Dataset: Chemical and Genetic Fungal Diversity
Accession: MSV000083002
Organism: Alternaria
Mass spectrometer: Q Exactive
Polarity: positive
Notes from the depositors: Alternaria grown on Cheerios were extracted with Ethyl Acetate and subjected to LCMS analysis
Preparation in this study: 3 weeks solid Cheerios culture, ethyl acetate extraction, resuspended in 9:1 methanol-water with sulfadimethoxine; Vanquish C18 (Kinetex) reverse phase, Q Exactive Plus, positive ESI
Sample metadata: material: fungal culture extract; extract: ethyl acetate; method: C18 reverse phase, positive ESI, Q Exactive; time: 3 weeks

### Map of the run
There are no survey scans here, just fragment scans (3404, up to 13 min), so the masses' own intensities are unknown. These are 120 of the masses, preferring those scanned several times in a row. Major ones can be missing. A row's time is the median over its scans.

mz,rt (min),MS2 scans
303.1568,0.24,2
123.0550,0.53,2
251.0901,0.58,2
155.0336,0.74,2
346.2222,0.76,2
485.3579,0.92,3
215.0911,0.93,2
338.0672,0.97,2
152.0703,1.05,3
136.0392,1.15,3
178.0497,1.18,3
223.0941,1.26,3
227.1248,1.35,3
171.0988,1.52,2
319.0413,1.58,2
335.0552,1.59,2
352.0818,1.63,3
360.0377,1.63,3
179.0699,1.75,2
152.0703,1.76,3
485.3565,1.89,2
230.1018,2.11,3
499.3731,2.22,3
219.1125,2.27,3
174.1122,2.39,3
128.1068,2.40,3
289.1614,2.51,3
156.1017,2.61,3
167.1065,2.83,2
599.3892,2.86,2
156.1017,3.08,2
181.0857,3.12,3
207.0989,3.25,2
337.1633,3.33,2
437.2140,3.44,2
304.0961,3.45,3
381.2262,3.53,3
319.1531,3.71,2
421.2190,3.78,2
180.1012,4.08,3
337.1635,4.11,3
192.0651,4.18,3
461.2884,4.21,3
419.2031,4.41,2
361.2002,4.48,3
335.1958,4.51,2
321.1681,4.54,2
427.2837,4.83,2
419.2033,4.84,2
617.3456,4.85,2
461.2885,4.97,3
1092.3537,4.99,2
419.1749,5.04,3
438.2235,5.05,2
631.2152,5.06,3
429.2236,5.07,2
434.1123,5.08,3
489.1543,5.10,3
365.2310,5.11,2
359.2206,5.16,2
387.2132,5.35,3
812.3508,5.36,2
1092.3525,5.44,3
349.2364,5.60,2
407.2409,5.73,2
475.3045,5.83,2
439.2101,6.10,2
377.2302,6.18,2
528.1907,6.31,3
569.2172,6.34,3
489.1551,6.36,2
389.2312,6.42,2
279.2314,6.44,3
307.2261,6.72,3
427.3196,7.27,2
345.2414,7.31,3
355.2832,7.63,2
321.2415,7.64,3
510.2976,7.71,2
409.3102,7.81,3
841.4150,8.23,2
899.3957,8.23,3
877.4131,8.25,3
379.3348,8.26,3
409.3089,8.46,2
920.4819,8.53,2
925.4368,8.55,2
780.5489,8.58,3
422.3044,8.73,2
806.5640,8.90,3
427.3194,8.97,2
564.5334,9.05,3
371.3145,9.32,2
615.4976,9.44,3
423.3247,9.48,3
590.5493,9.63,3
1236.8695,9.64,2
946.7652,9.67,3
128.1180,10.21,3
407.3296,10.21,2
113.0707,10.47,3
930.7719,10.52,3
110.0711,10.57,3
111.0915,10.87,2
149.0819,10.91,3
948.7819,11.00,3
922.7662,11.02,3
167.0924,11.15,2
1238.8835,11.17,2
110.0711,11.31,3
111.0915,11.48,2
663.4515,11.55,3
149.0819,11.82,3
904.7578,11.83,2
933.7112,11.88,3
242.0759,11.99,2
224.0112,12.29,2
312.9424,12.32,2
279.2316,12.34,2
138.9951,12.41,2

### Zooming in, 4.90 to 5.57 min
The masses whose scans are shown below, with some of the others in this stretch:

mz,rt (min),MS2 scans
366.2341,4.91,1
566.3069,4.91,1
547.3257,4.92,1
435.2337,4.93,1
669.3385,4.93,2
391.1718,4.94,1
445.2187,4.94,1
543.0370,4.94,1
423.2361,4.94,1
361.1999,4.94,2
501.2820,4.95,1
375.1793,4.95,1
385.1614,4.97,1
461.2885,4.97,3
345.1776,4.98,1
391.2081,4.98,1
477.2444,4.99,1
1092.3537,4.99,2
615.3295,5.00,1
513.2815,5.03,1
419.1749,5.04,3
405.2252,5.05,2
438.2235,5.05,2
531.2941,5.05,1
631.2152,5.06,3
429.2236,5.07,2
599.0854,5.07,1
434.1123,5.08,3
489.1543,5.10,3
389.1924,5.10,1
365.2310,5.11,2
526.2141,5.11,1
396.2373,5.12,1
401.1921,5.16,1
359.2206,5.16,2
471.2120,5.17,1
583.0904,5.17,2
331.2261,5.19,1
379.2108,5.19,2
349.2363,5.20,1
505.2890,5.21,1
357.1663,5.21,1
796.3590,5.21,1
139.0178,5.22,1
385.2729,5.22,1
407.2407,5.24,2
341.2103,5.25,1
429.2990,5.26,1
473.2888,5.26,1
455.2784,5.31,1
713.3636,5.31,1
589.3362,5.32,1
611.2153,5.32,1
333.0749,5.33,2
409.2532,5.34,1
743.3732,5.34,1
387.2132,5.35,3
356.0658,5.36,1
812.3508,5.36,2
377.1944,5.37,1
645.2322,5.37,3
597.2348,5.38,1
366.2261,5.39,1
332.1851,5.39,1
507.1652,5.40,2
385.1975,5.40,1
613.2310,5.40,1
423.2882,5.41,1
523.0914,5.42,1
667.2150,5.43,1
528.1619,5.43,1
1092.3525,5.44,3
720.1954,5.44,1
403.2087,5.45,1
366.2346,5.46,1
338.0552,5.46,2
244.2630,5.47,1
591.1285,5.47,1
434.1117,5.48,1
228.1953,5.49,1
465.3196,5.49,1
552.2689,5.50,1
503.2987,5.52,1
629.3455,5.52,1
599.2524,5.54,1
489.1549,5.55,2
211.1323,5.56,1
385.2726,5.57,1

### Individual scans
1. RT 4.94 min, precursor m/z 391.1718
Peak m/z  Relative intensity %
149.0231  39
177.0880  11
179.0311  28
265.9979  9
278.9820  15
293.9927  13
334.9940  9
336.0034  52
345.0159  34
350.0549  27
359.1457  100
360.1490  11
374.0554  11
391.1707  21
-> Likely formula C19H28O7 ([M+Na]+, ion C19H28NaO7+). Estimated probability 0.79.
Peaks:
  149.0231 C8H5O3+
  177.0880 C9H14NaO2+
  179.0311 C7H8NaO4+
  359.1457 C18H24NaO6+ (loss of CH4O)
  391.1707 precursor

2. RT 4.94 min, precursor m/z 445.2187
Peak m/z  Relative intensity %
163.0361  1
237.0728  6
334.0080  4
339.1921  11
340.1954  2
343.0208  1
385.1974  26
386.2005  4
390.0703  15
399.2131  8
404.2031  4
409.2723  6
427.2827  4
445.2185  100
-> Likely formula C23H34O7 ([M+Na]+, ion C23H34NaO7+). Estimated probability 0.99.
Peaks:
  163.0361 C7H8NaO3+
  237.0728 C10H14NaO5+
  339.1921 C20H28NaO3+ (loss of C3H6O4)
  385.1974 C21H30NaO5+ (loss of C2H4O2)
  399.2131 C22H32NaO5+ (loss of CH2O2)
  445.2185 precursor

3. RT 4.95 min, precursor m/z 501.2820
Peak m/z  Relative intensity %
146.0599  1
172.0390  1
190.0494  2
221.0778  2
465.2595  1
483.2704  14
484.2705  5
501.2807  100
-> Likely formula C27H42O7 ([M+Na]+, ion C27H42NaO7+). Estimated probability 0.93.
Peaks:
  221.0778 C10H14NaO4+
  483.2704 C27H40NaO6+ (loss of H2O)
  501.2807 precursor

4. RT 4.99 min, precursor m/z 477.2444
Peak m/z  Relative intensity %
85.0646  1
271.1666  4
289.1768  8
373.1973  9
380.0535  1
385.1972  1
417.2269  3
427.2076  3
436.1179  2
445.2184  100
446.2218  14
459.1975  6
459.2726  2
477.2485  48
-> Likely formula C24H38O8 ([M+Na]+, ion C24H38NaO8+). Estimated probability 0.96.
Peaks:
  289.1768 C16H26NaO3+ (loss of C8H12O5)
  373.1973 C20H30NaO5+ (loss of C4H8O3)
  445.2184 C23H34NaO7+ (loss of CH4O)
  477.2485 precursor

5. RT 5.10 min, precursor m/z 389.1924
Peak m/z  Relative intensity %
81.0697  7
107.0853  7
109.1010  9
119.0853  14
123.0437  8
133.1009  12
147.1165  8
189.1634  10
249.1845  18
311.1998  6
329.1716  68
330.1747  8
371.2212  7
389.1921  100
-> Likely formula C20H30O6 ([M+Na]+, ion C20H30NaO6+). Estimated probability 0.96.
Peaks:
  81.0697 C6H9+
  107.0853 C8H11+
  109.1010 C8H13+
  119.0853 C9H11+
  123.0437 C7H7O2+
  133.1009 C10H13+
  147.1165 C11H15+
  189.1634 C14H21+
  249.1845 C16H25O2+ (loss of C4H5NaO4)
  329.1716 C18H26NaO4+ (loss of C2H4O2)
  389.1921 precursor

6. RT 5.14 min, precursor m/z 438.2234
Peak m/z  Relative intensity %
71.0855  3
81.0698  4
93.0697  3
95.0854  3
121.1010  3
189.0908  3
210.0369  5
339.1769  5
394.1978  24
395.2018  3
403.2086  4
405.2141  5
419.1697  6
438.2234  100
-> Likely formula C24H33NO5 ([M+Na]+, ion C24H33NNaO5+). A better scan would help confirm this. Estimated probability 0.86.
Peaks:
  71.0855 C5H11+
  81.0698 C6H9+
  93.0697 C7H9+
  95.0854 C7H11+
  121.1010 C9H13+
  189.0908 C12H13O2+
  210.0369 C7H9NNaO5+
  394.1978 C22H29NNaO4+ (loss of C2H4O)
  438.2234 precursor

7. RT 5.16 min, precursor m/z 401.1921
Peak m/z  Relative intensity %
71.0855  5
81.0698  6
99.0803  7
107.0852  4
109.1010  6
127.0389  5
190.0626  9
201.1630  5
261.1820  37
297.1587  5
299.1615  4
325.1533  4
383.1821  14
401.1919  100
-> Likely formula C21H30O6 ([M+Na]+, ion C21H30NaO6+). Estimated probability 0.84.
Peaks:
  71.0855 C5H11+
  81.0698 C6H9+
  99.0803 C6H11O+
  107.0852 C8H11+
  109.1010 C8H13+
  127.0389 C6H7O3+
  190.0626 C11H10O3+•
  201.1630 C15H21+
  261.1820 C15H26NaO2+ (loss of C6H4O4)
  299.1615 C17H24NaO3+ (loss of C4H6O3)
  383.1821 C21H28NaO5+ (loss of H2O)
  401.1919 precursor

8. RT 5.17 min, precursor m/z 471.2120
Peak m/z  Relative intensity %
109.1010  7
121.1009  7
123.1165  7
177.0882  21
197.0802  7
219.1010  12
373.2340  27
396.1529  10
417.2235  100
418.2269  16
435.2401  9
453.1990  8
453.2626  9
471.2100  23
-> Small ions: 123.1165 C9H15+, 121.1009 C9H13+, 109.1010 C8H13+.

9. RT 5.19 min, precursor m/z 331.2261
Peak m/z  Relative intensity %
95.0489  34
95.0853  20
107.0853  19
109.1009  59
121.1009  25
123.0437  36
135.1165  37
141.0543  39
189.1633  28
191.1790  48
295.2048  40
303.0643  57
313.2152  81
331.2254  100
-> Likely formula C21H30O3 ([M+H]+, ion C21H31O3+). Estimated probability 0.88. Likely class: Prenol lipids.
Peaks:
  95.0489 C6H7O+
  95.0853 C7H11+
  107.0853 C8H11+
  109.1009 C8H13+
  121.1009 C9H13+
  123.0437 C7H7O2+
  135.1165 C10H15+ (loss of C11H16O3)
  141.0543 C7H9O3+ (loss of C14H22)
  189.1633 C14H21+ (loss of C7H10O3)
  191.1790 C14H23+ (loss of C7H8O3)
  295.2048 C21H27O+ (loss of 2 H2O)
  313.2152 C21H29O2+ (loss of H2O)
  331.2254 precursor

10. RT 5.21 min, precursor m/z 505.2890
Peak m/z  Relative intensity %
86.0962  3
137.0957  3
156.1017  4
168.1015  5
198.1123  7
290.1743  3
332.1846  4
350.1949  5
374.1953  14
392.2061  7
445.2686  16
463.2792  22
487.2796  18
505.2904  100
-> Likely formula C27H40N2O7 ([M+H]+, ion C27H41N2O7+). Estimated probability 0.77.
Peaks:
  86.0962 C5H12N+
  137.0957 C9H13O+
  156.1017 C8H14NO2+
  168.1015 C9H14NO2+
  198.1123 C10H16NO3+
  290.1743 C17H24NO3+
  332.1846 C19H26NO4+ (loss of C8H15NO3)
  350.1949 C19H28NO5+ (loss of C8H13NO2)
  374.1953 C21H28NO5+ (loss of C6H13NO2)
  392.2061 C21H30NO6+ (loss of C6H11NO)
  445.2686 C25H37N2O5+ (loss of C2H4O2)
  463.2792 C25H39N2O6+ (loss of C2H2O)
  487.2796 C27H39N2O6+ (loss of H2O)
  505.2904 precursor

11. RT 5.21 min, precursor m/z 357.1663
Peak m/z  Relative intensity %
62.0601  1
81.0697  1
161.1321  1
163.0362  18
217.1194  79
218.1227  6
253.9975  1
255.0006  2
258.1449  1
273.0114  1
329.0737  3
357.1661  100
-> Likely formula C19H26O5 ([M+Na]+, ion C19H26NaO5+). Estimated probability 0.89.
Peaks:
  163.0362 C7H8NaO3+ (loss of C12H18O2)
  217.1194 C12H18NaO2+ (loss of C7H8O3)
  357.1661 precursor

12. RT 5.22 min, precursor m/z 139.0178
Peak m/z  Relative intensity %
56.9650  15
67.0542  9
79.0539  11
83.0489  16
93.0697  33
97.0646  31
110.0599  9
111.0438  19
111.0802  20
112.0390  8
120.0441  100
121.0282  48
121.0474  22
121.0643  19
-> Reads as calcium adduct ion (CaC4H7N2O+). A better scan would help confirm this. Estimated probability 0.77.

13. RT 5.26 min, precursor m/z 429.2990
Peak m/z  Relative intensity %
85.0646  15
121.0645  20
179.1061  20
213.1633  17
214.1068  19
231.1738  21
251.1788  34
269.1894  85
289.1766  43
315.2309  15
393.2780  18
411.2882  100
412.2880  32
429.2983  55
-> Likely formula C27H40O4 ([M+H]+, ion C27H41O4+). Estimated probability 0.80.
Peaks:
  85.0646 C5H9O+
  121.0645 C8H9O+
  179.1061 C11H15O2+
  213.1633 C16H21+
  231.1738 C16H23O+ (loss of C11H18O3)
  251.1788 C19H23+ (loss of C8H18O4)
  269.1894 C19H25O+ (loss of C8H16O3)
  315.2309 C21H31O2+ (loss of C6H10O2)
  393.2780 C27H37O2+ (loss of 2 H2O)
  411.2882 C27H39O3+ (loss of H2O)
  429.2983 precursor

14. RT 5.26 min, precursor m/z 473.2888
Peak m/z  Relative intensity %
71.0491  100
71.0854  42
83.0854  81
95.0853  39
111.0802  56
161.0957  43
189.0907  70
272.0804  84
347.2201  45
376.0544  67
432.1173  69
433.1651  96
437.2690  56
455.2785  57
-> Neutral losses: H2O to 455.2785, 2 H2O to 437.2690. Small ions: 111.0802 C7H11O+, 95.0853 C7H11+, 83.0854 C6H11+, 71.0854 C5H11+, 71.0491 C4H7O+.

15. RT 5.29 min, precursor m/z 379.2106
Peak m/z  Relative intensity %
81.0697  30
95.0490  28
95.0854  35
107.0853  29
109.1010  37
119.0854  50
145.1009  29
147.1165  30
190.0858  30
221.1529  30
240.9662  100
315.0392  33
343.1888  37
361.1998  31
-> Elutes with scan 7, and together they fit one molecule, C21H30O6, as [M+Na]+ there and [M+H]+ here. So this ion is probably C21H31O6+.
Peaks:
  81.0697 C6H9+
  95.0490 C6H7O+
  95.0854 C7H11+
  107.0853 C8H11+
  109.1010 C8H13+
  119.0854 C9H11+
  145.1009 C11H13+
  147.1165 C11H15+
  221.1529 C14H21O2+ (loss of C7H10O4)
  343.1888 C21H27O4+ (loss of 2 H2O)
  361.1998 C21H29O5+ (loss of H2O)

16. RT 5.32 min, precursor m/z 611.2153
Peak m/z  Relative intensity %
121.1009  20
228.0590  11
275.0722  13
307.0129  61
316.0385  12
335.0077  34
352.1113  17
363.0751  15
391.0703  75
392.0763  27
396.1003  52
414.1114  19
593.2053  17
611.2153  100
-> Neutral losses: H2O to 593.2053. Small ions: 121.1009 C9H13+. Tentative formulas, best first: C30H35N4O8S+, score 0.21.

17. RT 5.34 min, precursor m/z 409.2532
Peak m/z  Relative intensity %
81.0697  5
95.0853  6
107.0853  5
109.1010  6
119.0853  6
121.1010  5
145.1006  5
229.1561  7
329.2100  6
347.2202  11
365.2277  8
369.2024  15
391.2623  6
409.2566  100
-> Ion formula probably C21H38NaO6+. A better scan would help confirm this. Estimated probability 0.68.
Peaks:
  81.0697 C6H9+
  95.0853 C7H11+
  107.0853 C8H11+
  109.1010 C8H13+
  119.0853 C9H11+
  121.1010 C9H13+
  145.1006 C11H13+
  229.1561 C14H22NaO+ (loss of C7H16O5)
  409.2566 precursor

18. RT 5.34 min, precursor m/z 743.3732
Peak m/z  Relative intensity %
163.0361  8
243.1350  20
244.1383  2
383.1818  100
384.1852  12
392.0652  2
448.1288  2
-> Ion formula probably C42H56NaO10+. Estimated probability 0.87. Likely class: Naphthopyrans.
Peaks:
  163.0361 C7H8NaO3+
  243.1350 C14H20NaO2+
  383.1818 C21H28NaO5+

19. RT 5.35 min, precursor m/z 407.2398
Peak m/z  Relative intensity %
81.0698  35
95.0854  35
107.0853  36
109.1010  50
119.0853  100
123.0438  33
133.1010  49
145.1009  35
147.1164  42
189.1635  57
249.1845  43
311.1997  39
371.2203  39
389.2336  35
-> Small ions: 147.1164 C11H15+, 145.1009 C11H13+, 133.1010 C10H13+, 123.0438 C7H7O2+, 119.0853 C9H11+, 109.1010 C8H13+, 107.0853 C8H11+, 95.0854 C7H11+, 81.0698 C6H9+.

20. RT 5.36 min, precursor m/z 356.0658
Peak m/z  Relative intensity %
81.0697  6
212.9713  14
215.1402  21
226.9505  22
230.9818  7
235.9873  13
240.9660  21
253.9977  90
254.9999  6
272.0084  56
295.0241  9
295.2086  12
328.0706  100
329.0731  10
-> Neutral losses: CO to 328.0706. Small ions: 81.0697 C6H9+.

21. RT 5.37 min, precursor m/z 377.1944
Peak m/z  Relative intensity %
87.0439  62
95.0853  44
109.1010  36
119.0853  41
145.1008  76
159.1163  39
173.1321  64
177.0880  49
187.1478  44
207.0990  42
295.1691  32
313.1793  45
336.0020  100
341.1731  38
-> The ion is C21H29O6+. Estimated probability 1.00.
Peaks:
  87.0439 C4H7O2+
  95.0853 C7H11+
  109.1010 C8H13+
  119.0853 C9H11+
  145.1008 C11H13+
  159.1163 C12H15+
  173.1321 C13H17+
  187.1478 C14H19+ (loss of C7H10O6)
  295.1691 C20H23O2+
  313.1793 C20H25O3+ (loss of CH2O2 + H2O)
  341.1731 C21H25O4+ (loss of 2 H2O)

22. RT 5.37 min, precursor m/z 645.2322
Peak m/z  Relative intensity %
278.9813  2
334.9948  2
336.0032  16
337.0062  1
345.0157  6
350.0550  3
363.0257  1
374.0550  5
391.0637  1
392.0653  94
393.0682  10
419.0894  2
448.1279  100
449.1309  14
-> Ion formula probably C33H39O13+. The selected precursor is its M+2 isotope peak.

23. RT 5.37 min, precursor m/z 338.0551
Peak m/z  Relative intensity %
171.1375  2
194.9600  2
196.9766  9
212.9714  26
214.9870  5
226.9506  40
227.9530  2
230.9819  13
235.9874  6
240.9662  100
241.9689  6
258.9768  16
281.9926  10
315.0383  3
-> Likely inorganic or metal-containing ion. Estimated probability 0.80.

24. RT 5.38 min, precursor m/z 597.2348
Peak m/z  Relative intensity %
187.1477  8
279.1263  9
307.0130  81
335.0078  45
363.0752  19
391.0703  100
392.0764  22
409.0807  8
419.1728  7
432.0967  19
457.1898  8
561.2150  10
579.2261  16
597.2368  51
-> Formula C28H30F2N8O5 ([M+H]+), rings plus double bonds: 17. No structure assigned.
Peaks:
  187.1477 C14H19+
  279.1263 C10H17F2N4O3+
  561.2150 C28H27F2N8O3+ (loss of 2 H2O)
  579.2261 C28H29F2N8O4+ (loss of H2O)
  597.2368 precursor

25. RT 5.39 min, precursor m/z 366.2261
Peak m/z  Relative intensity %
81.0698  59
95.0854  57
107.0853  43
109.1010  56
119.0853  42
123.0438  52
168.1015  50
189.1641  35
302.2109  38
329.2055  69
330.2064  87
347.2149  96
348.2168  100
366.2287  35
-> Likely formula C20H31NO5 ([M+H]+, ion C20H32NO5+). Estimated probability 0.81.
Peaks:
  81.0698 C6H9+
  95.0854 C7H11+
  107.0853 C8H11+
  109.1010 C8H13+
  119.0853 C9H11+
  123.0438 C7H7O2+
  168.1015 C9H14NO2+ (loss of C11H18O3)
  189.1641 C14H21+ (loss of C6H11NO5)
  302.2109 C19H28NO2+ (loss of CH2O2 + H2O)
  330.2064 C20H28NO3+ (loss of 2 H2O)
  348.2168 C20H30NO4+ (loss of H2O)
  366.2287 precursor

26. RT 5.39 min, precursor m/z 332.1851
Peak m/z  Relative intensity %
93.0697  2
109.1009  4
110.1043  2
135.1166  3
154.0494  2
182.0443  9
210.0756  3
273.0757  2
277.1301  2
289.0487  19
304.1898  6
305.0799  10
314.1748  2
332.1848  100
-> The ion is C19H26NO4+.

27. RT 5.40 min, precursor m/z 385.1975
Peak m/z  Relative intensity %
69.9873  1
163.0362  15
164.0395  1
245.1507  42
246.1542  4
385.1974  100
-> Likely formula C21H30O5 ([M+Na]+, ion C21H30NaO5+). Estimated probability 0.72.
Possible structures for C21H30O5 [M+Na]+ (probability):
  Talarolutin A, CC1CC(=O)C2=C(O1)OC1(C)CCC3C(C)(C)C(O)CC(=O)C3(C)C1C2, p=0.06
  CC1CC(=O)C2=C(O1)OC1(C)CCC3(O)C(C)(C)CCC(=O)C3(C)C1C2, p=0.04
  something else, p=0.90
Peaks:
  163.0362 C7H8NaO3+
  245.1507 C14H22NaO2+ (loss of C7H8O3)
  385.1974 precursor

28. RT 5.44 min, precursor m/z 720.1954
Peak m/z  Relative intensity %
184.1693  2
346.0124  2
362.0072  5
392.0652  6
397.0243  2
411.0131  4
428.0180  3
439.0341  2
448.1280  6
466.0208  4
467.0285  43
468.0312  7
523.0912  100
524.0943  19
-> No confident match or formula.

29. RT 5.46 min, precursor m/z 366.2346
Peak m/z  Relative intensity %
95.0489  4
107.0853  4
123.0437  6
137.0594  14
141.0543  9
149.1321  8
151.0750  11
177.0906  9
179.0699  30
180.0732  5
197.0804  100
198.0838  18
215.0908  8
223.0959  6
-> Likely formula C21H32O5 ([M+H]+, ion C21H33O5+). The selected precursor is its M+1 isotope peak. Estimated probability 0.88.

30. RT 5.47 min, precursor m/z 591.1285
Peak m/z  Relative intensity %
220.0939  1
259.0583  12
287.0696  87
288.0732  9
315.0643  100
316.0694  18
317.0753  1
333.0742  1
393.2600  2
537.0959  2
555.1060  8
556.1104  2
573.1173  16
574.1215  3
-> Likely formula C34H22O10 ([M+H]+, ion C34H23O10+). Estimated probability 0.74.
Peaks:
  287.0696 C19H11O3+
  315.0643 C20H11O4+
  555.1060 C34H19O8+ (loss of 2 H2O)
  573.1173 C34H21O9+ (loss of H2O)

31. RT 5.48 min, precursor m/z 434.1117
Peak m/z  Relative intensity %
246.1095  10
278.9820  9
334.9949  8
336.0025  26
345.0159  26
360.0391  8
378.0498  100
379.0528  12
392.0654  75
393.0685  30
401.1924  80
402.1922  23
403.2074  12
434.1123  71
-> Neutral losses: C3H6 to 392.0654, C4H8 to 378.0498.

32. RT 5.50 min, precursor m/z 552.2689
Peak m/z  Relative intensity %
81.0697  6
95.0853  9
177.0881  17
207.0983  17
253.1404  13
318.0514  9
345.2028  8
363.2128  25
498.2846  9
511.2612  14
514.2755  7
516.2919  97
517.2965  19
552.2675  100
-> Ion formula probably C26H44NNaO8P+. Another ion of the same compound would help confirm this.

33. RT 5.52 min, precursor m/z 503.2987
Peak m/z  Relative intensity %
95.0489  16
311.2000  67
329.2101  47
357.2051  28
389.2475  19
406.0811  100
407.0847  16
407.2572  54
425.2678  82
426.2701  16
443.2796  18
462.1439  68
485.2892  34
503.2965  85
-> Likely formula C29H42O7 ([M+H]+, ion C29H43O7+). Estimated probability 0.77.
Possible structures for C29H42O7 [M+H]+ (probability):
  C=C1CCC2(OC1)OC1CC3C4CC=C5CC(OC(C)=O)C(O)C(O)C5(C)C4CC(O)C3(C)C1C2C, p=0.10
  something else, p=0.90
Peaks:
  95.0489 C6H7O+
  311.2000 C21H27O2+ (loss of C8H16O5)
  329.2101 C21H29O3+ (loss of C8H14O4)
  357.2051 C22H29O4+ (loss of C7H14O3)
  389.2475 C27H33O2+
  407.2572 C27H35O3+
  425.2678 C27H37O4+ (loss of C2H6O3)
  443.2796 C27H39O5+ (loss of C2H4O2)
  485.2892 C29H41O6+ (loss of H2O)
  503.2965 precursor

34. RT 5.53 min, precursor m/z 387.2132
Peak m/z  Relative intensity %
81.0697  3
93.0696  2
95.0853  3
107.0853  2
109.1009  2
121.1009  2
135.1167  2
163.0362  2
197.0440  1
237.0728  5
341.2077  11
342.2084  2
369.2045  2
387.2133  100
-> Likely formula C21H32O5 ([M+Na]+, ion C21H32NaO5+). A better scan would help confirm this. Estimated probability 0.88.
Possible structures for C21H32O5 [M+Na]+ (probability):
  CC(C)=CCCC(C)=CC1CC(C)(O)C(CC2=C(O)CCC(O)C2=O)O1, p=0.06
  Galbonolide B, C=C1C=C(C)C(CC)OC(=O)C(C)C(=O)C(O)(CO)CC(C)=CC(C)C1, p=0.05
  something else, p=0.89
Peaks:
  81.0697 C6H9+
  93.0696 C7H9+
  95.0853 C7H11+
  107.0853 C8H11+
  109.1009 C8H13+
  121.1009 C9H13+
  135.1167 C10H15+
  163.0362 C7H8NaO3+
  197.0440 C9H9O5+ (loss of C12H23Na)
  237.0728 C10H14NaO5+ (loss of C11H18)
  341.2077 C20H30NaO3+ (loss of CH2O2)
  387.2133 precursor

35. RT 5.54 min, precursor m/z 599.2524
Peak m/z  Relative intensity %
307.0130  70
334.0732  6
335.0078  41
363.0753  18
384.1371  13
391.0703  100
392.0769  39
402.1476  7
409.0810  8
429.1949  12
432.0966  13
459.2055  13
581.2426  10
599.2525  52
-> Neutral losses: H2O to 581.2426. Tentative formulas, best first: C30H39N4O7S+, score 0.11.

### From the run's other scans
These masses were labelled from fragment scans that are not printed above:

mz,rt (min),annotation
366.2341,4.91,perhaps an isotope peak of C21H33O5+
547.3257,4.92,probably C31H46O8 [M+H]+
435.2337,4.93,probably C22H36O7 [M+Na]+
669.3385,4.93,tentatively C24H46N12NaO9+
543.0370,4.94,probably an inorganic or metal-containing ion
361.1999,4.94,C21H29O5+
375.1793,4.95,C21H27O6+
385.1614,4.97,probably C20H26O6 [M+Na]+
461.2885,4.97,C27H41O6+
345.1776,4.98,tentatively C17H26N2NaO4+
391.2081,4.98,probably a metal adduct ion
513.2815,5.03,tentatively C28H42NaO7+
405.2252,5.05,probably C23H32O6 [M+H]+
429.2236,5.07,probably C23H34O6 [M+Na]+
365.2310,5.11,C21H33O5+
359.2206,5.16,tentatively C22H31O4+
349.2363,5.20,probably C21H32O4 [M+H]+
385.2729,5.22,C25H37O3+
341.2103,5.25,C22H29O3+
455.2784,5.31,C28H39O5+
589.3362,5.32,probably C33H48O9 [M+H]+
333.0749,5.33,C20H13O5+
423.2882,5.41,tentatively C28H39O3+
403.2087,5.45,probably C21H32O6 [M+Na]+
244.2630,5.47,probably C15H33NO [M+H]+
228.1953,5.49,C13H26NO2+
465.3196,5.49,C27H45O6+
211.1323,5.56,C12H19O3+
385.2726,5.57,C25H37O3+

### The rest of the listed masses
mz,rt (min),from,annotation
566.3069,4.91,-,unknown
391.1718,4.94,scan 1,probably C19H28O7 [M+Na]+
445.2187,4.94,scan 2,probably C23H34O7 [M+Na]+
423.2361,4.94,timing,probably [M+H]+ of the molecule that gives 445.2187 (C23H34O7)
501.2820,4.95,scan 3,probably C27H42O7 [M+Na]+
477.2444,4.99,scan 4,probably C24H38O8 [M+Na]+
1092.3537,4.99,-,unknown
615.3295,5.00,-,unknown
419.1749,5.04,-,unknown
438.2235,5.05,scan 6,probably C24H33NO5 [M+Na]+
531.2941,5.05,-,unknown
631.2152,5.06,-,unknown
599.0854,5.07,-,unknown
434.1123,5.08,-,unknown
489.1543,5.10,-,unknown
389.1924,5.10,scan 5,probably C20H30O6 [M+Na]+
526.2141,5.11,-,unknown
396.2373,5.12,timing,probably [M+NH4]+ of the molecule that gives 401.1921 (C21H30O6)
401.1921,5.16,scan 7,probably C21H30O6 [M+Na]+
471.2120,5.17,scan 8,unknown
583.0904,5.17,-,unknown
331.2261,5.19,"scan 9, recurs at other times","probably C21H30O3 [M+H]+ (perhaps background, or a peak's tail)"
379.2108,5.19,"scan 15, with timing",probably [M+H]+ of the molecule that gives 401.1921 (C21H30O6)
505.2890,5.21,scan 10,probably C27H40N2O7 [M+H]+
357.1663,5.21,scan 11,probably C19H26O5 [M+Na]+
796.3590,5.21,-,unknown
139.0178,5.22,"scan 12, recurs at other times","probably a calcium adduct ion (perhaps background, or a peak's tail)"
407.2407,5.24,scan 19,unknown
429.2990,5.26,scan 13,probably C27H40O4 [M+H]+
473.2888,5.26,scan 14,unknown
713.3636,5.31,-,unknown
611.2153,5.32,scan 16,unknown
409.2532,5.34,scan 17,tentatively C21H38NaO6+
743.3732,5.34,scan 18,tentatively C42H56NaO10+
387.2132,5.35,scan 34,probably C21H32O5 [M+Na]+
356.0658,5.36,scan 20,unknown
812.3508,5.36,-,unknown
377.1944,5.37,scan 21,C21H29O6+
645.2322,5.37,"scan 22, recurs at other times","perhaps an isotope peak of C33H39O13+ (perhaps background, or a peak's tail)"
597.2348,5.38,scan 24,probably C28H30F2N8O5 [M+H]+
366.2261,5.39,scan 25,probably C20H31NO5 [M+H]+
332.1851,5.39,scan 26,probably C19H26NO4+
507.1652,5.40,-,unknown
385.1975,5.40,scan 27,probably C21H30O5 [M+Na]+
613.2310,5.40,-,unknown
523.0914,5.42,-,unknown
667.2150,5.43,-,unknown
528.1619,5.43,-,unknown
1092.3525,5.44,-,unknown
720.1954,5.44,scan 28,unknown
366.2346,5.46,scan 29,perhaps an isotope peak of C21H33O5+
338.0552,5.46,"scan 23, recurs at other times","probably an inorganic or metal-containing ion (perhaps background, or a peak's tail)"
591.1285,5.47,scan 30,probably C34H22O10 [M+H]+
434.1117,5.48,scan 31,unknown
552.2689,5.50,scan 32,tentatively C26H44NNaO8P+
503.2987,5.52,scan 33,probably C29H42O7 [M+H]+
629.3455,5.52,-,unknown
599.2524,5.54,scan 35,unknown
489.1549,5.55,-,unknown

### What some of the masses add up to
- At 4.94 min, 2 masses probably come from one molecule, C23H34O7: 445.2187 [M+Na]+ and 423.2361 [M+H]+.
- At 5.16 min, 3 masses probably come from one molecule, C21H30O6: 401.1921 [M+Na]+, 379.2108 [M+H]+ and 396.2373 [M+NH4]+.